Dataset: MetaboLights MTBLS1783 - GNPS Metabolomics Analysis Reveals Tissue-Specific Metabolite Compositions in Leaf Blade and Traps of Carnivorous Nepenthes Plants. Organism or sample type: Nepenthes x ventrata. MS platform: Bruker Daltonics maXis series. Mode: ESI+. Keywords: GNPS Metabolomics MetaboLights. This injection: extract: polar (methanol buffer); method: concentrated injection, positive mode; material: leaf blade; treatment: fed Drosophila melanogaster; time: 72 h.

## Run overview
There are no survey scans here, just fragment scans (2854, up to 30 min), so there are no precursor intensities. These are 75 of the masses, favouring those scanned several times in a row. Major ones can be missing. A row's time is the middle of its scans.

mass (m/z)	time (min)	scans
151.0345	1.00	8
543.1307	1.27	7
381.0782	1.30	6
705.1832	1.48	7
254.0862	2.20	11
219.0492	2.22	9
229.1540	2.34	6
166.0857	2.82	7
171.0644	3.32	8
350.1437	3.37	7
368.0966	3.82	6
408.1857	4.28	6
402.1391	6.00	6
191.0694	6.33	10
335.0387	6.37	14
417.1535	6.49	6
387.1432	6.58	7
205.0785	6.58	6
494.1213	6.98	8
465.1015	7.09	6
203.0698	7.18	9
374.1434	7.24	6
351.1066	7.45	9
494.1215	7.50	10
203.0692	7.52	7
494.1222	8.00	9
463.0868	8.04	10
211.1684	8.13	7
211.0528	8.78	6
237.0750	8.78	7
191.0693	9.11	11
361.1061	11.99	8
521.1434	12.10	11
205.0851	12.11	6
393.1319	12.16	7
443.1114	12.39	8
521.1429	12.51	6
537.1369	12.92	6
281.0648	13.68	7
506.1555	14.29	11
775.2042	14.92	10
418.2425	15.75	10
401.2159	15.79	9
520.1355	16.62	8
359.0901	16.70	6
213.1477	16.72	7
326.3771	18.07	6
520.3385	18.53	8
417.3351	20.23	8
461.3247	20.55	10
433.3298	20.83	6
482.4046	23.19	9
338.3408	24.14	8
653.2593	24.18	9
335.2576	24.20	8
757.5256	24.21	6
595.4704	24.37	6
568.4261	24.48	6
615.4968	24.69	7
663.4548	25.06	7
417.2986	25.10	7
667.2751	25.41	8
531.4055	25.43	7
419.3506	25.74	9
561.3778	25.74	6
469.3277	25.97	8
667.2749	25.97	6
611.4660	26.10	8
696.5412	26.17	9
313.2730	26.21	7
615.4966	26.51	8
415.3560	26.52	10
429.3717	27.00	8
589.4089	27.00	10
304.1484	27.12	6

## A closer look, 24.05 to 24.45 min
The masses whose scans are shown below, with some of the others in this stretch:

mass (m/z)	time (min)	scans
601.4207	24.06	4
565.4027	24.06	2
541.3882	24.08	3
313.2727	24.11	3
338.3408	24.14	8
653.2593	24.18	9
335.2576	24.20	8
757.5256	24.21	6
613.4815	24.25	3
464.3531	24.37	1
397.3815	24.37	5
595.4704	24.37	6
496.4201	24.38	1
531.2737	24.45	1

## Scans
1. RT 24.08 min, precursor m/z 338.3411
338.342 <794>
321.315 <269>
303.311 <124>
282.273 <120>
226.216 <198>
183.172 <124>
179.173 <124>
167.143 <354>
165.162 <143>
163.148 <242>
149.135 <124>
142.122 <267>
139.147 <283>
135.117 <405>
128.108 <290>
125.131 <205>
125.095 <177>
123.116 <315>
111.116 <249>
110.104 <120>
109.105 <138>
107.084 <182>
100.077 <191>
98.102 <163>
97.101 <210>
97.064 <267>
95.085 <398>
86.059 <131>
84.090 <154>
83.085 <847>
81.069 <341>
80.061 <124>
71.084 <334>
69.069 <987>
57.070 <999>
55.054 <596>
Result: C22H43NO, [M+H]+: FA 22:1 amide or an isomer (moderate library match). Compound class: fatty acid amide.
Assigned peaks: 55.054 C4H7+ | 57.070 C4H9+ | 69.069 C5H9+ | 81.069 C6H9+ | 83.085 C6H11+ | 86.059 C4H8NO+ | 95.085 C7H11+ | 97.064 C6H9O+ | 97.101 C7H13+ | 111.116 C8H15+ | 123.116 C9H15+ | 135.117 C10H15+ | 142.122 C8H16NO+ | 163.148 C12H19+ | 167.143 C11H19O+ | 226.216 C14H28NO+ | 321.315 C22H41O+ | 338.342 precursor

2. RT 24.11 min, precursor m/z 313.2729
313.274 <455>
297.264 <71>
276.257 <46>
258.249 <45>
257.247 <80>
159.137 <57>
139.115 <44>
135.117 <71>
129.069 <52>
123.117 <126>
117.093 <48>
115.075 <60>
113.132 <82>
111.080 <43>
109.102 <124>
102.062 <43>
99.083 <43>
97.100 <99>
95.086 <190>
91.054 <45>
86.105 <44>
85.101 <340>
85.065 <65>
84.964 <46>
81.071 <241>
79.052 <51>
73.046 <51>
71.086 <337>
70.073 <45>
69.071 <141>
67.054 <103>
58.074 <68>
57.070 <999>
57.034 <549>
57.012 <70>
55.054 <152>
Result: The ion is C19H37O3+. Likely class: Glycerolipids.
Assigned peaks: 55.054 C4H7+ | 57.034 C3H5O+ | 57.070 C4H9+ | 67.054 C5H7+ | 71.086 C5H11+ | 85.065 C5H9O+ | 85.101 C6H13+ | 91.054 C7H7+ | 95.086 C7H11+ | 111.080 C7H11O+ | 113.132 C8H17+ | 115.075 C6H11O2+ | 123.117 C9H15+ | 135.117 C10H15+ | 159.137 C9H19O2+ | 257.247 C16H33O2+ | 313.274 precursor

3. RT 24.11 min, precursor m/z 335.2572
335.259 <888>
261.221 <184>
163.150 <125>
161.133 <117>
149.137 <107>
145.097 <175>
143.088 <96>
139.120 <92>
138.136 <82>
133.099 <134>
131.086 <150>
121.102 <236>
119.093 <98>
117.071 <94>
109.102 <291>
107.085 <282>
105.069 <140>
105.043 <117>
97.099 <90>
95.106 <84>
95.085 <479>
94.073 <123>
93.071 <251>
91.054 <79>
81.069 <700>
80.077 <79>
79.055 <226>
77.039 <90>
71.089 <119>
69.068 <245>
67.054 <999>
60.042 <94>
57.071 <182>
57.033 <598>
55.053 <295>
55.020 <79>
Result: The ion is C21H35O3+.
Assigned peaks: 55.053 C4H7+ | 57.033 C3H5O+ | 57.071 C4H9+ | 67.054 C5H7+ | 77.039 C6H5+ | 81.069 C6H9+ | 91.054 C7H7+ | 95.085 C7H11+ | 107.085 C8H11+ | 131.086 C10H11+ | 261.221 C18H29O+ | 335.259 precursor

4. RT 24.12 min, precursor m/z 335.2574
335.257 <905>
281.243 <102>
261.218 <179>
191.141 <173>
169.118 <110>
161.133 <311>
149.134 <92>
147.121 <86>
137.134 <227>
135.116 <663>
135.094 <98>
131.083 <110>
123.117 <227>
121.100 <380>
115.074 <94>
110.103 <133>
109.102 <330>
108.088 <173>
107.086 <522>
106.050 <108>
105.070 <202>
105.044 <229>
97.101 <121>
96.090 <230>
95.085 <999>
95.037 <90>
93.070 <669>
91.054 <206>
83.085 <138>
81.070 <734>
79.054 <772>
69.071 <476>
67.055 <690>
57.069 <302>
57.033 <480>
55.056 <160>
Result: The ion is C21H35O3+.
Assigned peaks: 57.033 C3H5O+ | 57.069 C4H9+ | 67.055 C5H7+ | 69.071 C5H9+ | 79.054 C6H7+ | 81.070 C6H9+ | 83.085 C6H11+ | 91.054 C7H7+ | 93.070 C7H9+ | 95.085 C7H11+ | 97.101 C7H13+ | 105.070 C8H9+ | 107.086 C8H11+ | 121.100 C9H13+ | 123.117 C9H15+ | 135.116 C10H15+ | 335.257 precursor

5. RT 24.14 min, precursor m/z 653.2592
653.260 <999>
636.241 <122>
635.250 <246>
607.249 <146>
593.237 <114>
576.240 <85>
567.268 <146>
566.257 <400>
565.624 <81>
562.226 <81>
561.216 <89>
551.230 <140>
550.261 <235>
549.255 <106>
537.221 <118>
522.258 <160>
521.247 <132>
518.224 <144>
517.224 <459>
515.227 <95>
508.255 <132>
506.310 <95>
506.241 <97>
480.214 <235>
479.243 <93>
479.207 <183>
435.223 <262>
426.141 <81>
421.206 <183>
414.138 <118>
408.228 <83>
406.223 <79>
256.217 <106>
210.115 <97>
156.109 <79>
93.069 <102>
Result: Formula C33H40ClF3N2O6 ([M+H]+), rings plus double bonds: 13. No structure assigned.
Assigned peaks: 93.069 C7H9+ | 256.217 C19H28+• | 406.223 C22H32NO6+ | 508.255 C32H37ClF2N+ | 561.216 C29H35ClFN2O6+ | 593.237 C31H37ClF3N2O4+ | 607.249 C32H40ClF2NO6+• | 635.250 C33H39ClF3N2O5+ | 653.260 precursor

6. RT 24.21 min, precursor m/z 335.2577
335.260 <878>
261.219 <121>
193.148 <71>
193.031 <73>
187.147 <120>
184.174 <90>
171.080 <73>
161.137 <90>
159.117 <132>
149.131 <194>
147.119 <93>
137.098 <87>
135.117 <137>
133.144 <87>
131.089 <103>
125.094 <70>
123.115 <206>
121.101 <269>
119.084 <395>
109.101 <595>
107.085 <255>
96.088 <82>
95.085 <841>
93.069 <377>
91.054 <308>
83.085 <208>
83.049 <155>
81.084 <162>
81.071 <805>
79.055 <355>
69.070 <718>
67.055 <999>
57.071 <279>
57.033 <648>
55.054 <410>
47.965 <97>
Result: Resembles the [M+H-H2O]+ spectrum of MG 18:1 (m/z 339.2894); the precursor differs by -H4. Ion formula C21H35O3+. The formula is firmer than the structure.
Assigned peaks: 55.054 C4H7+ | 57.033 C3H5O+ | 67.055 C5H7+ | 69.070 C5H9+ | 79.055 C6H7+ | 81.071 C6H9+ | 83.085 C6H11+ | 91.054 C7H7+ | 93.069 C7H9+ | 95.085 C7H11+ | 107.085 C8H11+ | 109.101 C8H13+ | 121.101 C9H13+ | 135.117 C10H15+ | 159.117 C12H15+ | 335.260 precursor

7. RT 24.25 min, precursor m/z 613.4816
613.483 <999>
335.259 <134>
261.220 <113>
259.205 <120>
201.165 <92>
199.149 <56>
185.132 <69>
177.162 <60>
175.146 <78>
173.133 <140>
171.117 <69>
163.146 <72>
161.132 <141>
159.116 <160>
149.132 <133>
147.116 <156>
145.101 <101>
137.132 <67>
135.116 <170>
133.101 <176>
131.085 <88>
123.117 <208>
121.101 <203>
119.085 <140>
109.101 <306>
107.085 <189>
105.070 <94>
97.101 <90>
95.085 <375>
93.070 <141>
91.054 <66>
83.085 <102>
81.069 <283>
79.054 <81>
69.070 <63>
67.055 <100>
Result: The ion is C39H65O5+. Likely class: Glycerolipids.
Assigned peaks: 67.055 C5H7+ | 69.070 C5H9+ | 79.054 C6H7+ | 81.069 C6H9+ | 83.085 C6H11+ | 91.054 C7H7+ | 93.070 C7H9+ | 95.085 C7H11+ | 97.101 C7H13+ | 105.070 C8H9+ | 107.085 C8H11+ | 109.101 C8H13+ | 119.085 C9H11+ | 121.101 C9H13+ | 123.117 C9H15+ | 131.085 C10H11+ | 133.101 C10H13+ | 135.116 C10H15+ | 137.132 C10H17+ | 145.101 C11H13+ | 147.116 C11H15+ | 149.132 C11H17+ | 159.116 C12H15+ | 161.132 C12H17+ | 171.117 C13H15+ | 173.133 C13H17+ | 185.132 C14H17+ | 259.205 C18H27O+ | 261.220 C18H29O+ | 335.259 C21H35O3+ | 613.483 precursor

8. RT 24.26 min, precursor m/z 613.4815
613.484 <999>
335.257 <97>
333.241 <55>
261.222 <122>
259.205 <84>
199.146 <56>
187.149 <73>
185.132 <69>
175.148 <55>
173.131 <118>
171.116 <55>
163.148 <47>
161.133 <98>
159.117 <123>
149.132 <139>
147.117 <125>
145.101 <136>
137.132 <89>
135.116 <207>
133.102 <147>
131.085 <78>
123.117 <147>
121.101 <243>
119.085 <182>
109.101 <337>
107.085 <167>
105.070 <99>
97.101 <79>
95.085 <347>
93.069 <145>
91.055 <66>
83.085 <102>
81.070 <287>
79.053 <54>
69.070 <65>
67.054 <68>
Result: The ion is C39H65O5+. Likely class: Glycerolipids.
Assigned peaks: 67.054 C5H7+ | 69.070 C5H9+ | 79.053 C6H7+ | 81.070 C6H9+ | 83.085 C6H11+ | 93.069 C7H9+ | 95.085 C7H11+ | 97.101 C7H13+ | 105.070 C8H9+ | 107.085 C8H11+ | 109.101 C8H13+ | 119.085 C9H11+ | 121.101 C9H13+ | 123.117 C9H15+ | 131.085 C10H11+ | 133.102 C10H13+ | 135.116 C10H15+ | 137.132 C10H17+ | 145.101 C11H13+ | 147.117 C11H15+ | 149.132 C11H17+ | 159.117 C12H15+ | 161.133 C12H17+ | 163.148 C12H19+ | 171.116 C13H15+ | 173.131 C13H17+ | 175.148 C13H19+ | 185.132 C14H17+ | 259.205 C18H27O+ | 261.222 C18H29O+ | 333.241 C21H33O3+ | 335.257 C21H35O3+ | 613.484 precursor

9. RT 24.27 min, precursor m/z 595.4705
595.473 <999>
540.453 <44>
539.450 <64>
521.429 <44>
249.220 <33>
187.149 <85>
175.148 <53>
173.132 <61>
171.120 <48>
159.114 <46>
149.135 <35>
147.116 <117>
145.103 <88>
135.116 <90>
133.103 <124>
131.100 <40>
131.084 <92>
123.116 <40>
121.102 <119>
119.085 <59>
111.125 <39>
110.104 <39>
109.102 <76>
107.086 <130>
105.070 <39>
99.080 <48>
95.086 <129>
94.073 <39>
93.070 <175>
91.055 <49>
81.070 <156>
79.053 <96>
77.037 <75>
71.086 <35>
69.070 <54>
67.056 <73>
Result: The ion is C39H63O4+. Likely class: Glycerolipids.
Assigned peaks: 69.070 C5H9+ | 79.053 C6H7+ | 81.070 C6H9+ | 93.070 C7H9+ | 95.086 C7H11+ | 99.080 C6H11O+ | 105.070 C8H9+ | 107.086 C8H11+ | 109.102 C8H13+ | 119.085 C9H11+ | 121.102 C9H13+ | 123.116 C9H15+ | 135.116 C10H15+ | 147.116 C11H15+ | 173.132 C13H17+ | 175.148 C13H19+ | 249.220 C17H29O+ | 540.453 C36H60O3+• | 595.473 precursor

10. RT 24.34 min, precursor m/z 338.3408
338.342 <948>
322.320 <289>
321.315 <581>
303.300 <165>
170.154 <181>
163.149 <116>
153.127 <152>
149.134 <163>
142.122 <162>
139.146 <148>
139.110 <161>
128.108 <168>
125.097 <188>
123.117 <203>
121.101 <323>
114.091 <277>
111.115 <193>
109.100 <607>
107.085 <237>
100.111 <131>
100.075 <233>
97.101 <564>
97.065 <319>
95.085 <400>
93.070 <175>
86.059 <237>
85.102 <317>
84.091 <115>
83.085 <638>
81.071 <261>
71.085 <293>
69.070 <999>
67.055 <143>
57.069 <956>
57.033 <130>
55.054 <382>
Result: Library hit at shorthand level: FA 22:1 amide | C22H43NO | [M+H]+. The chain is known only by its carbons and double bonds. (fatty acid amide).
Assigned peaks: 55.054 C4H7+ | 57.069 C4H9+ | 67.055 C5H7+ | 69.070 C5H9+ | 71.085 C5H11+ | 83.085 C6H11+ | 85.102 C6H13+ | 86.059 C4H8NO+ | 93.070 C7H9+ | 95.085 C7H11+ | 97.065 C6H9O+ | 97.101 C7H13+ | 100.075 C5H10NO+ | 107.085 C8H11+ | 109.100 C8H13+ | 114.091 C6H12NO+ | 121.101 C9H13+ | 123.117 C9H15+ | 142.122 C8H16NO+ | 170.154 C10H20NO+ | 321.315 C22H41O+ | 338.342 precursor

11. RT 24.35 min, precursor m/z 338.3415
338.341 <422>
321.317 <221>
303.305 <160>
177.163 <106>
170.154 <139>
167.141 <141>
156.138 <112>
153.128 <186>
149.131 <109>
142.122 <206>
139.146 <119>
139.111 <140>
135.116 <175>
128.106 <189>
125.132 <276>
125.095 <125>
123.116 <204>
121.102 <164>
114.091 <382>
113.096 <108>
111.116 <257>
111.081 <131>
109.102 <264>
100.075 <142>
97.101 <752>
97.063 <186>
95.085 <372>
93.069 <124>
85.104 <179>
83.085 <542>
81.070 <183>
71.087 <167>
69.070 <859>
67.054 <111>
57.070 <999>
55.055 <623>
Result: Lipid FA 22:1 amide (C22H43NO, [M+H]+); chains and positions are not fixed.
Assigned peaks: 55.055 C4H7+ | 57.070 C4H9+ | 67.054 C5H7+ | 69.070 C5H9+ | 81.070 C6H9+ | 83.085 C6H11+ | 93.069 C7H9+ | 95.085 C7H11+ | 97.101 C7H13+ | 100.075 C5H10NO+ | 111.081 C7H11O+ | 111.116 C8H15+ | 113.096 C7H13O+ | 114.091 C6H12NO+ | 123.116 C9H15+ | 125.095 C8H13O+ | 125.132 C9H17+ | 135.116 C10H15+ | 139.111 C9H15O+ | 142.122 C8H16NO+ | 153.128 C10H17O+ | 156.138 C9H18NO+ | 170.154 C10H20NO+ | 177.163 C13H21+ | 303.305 C22H39+ | 338.341 precursor

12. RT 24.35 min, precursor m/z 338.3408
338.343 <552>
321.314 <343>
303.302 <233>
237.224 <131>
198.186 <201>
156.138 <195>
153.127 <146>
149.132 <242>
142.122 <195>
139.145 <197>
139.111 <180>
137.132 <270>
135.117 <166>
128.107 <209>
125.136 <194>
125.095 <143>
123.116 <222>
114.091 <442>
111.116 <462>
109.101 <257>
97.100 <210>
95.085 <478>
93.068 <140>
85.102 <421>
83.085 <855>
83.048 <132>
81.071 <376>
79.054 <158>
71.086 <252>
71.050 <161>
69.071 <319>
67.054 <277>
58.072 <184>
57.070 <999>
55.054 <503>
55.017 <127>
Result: [M+H]+ of C22H43NO. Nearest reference: FA 22:1 amide; the fit is partial. The chain is known only by its carbons and double bonds. (fatty acid amide).
Assigned peaks: 55.054 C4H7+ | 57.070 C4H9+ | 67.054 C5H7+ | 69.071 C5H9+ | 71.086 C5H11+ | 79.054 C6H7+ | 83.085 C6H11+ | 85.102 C6H13+ | 95.085 C7H11+ | 97.100 C7H13+ | 109.101 C8H13+ | 111.116 C8H15+ | 114.091 C6H12NO+ | 123.116 C9H15+ | 125.095 C8H13O+ | 128.107 C7H14NO+ | 135.117 C10H15+ | 137.132 C10H17+ | 139.111 C9H15O+ | 142.122 C8H16NO+ | 149.132 C11H17+ | 156.138 C9H18NO+ | 303.302 C22H39+ | 321.314 C22H41O+ | 338.343 precursor

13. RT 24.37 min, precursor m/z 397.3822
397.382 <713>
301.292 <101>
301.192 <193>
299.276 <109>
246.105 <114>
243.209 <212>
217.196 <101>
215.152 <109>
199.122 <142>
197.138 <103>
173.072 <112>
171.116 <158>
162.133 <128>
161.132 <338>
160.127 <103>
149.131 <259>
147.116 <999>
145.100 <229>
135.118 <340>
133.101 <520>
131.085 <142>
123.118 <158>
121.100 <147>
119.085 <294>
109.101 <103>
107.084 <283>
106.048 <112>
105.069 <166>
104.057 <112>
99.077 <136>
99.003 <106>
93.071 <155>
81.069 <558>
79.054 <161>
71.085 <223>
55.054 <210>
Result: The ion is C29H49+. Likely class: Steroids and steroid derivatives.
Assigned peaks: 55.054 C4H7+ | 71.085 C5H11+ | 79.054 C6H7+ | 81.069 C6H9+ | 93.071 C7H9+ | 105.069 C8H9+ | 107.084 C8H11+ | 109.101 C8H13+ | 119.085 C9H11+ | 121.100 C9H13+ | 131.085 C10H11+ | 133.101 C10H13+ | 145.100 C11H13+ | 147.116 C11H15+ | 149.131 C11H17+ | 161.132 C12H17+ | 171.116 C13H15+ | 217.196 C16H25+ | 243.209 C18H27+ | 397.382 precursor

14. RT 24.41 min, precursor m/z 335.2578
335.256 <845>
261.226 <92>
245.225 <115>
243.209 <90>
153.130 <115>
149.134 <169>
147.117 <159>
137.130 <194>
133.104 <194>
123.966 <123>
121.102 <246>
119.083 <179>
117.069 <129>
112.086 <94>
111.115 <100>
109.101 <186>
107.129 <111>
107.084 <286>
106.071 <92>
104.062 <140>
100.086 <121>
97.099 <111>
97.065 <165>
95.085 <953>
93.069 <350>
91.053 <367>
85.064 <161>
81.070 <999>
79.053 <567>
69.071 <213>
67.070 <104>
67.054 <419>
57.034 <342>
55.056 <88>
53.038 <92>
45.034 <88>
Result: The ion is C21H35O3+.
Assigned peaks: 45.034 C2H5O+ | 53.038 C4H5+ | 57.034 C3H5O+ | 67.054 C5H7+ | 69.071 C5H9+ | 79.053 C6H7+ | 81.070 C6H9+ | 85.064 C5H9O+ | 93.069 C7H9+ | 95.085 C7H11+ | 97.065 C6H9O+ | 104.062 C8H8+• | 107.084 C8H11+ | 109.101 C8H13+ | 117.069 C9H9+ | 121.102 C9H13+ | 147.117 C11H15+ | 243.209 C18H27+ | 245.225 C18H29+ | 335.256 precursor

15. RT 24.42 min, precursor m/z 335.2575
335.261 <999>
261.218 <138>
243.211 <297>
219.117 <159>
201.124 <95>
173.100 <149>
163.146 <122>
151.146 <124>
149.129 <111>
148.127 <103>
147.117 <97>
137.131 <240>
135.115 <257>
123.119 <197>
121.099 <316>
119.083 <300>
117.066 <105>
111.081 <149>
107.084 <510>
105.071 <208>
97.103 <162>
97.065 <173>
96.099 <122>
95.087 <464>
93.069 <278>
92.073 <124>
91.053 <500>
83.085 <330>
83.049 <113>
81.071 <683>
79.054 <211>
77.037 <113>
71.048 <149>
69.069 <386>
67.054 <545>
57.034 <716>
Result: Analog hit: FA 20:3 | [M+H]+ | delta +27.9949 | +CO. Ion C21H35O3+, neutral C21H34O3. The link is tentative.
Assigned peaks: 67.054 C5H7+ | 69.069 C5H9+ | 79.054 C6H7+ | 81.071 C6H9+ | 83.049 C5H7O+ | 83.085 C6H11+ | 91.053 C7H7+ | 93.069 C7H9+ | 97.065 C6H9O+ | 107.084 C8H11+ | 111.081 C7H11O+ | 147.117 C11H15+ | 243.211 C18H27+ | 335.261 precursor

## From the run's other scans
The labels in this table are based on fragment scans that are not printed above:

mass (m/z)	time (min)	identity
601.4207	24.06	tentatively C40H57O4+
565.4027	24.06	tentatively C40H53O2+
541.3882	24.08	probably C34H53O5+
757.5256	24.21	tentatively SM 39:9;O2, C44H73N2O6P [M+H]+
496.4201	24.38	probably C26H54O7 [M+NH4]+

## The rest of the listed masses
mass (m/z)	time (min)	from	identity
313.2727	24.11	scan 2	C19H37O3+
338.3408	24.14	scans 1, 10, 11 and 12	putatively FA 22:1 amide, C22H43NO [M+H]+, usually a lab contaminant
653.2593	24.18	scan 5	probably C33H40ClF3N2O6 [M+H]+
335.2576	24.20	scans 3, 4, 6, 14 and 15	probably C21H34O3 [M+H]+
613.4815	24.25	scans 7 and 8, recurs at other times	C39H65O5+ (perhaps background, or a peak's tail)
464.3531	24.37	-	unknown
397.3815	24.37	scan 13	C29H49+
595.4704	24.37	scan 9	C39H63O4+
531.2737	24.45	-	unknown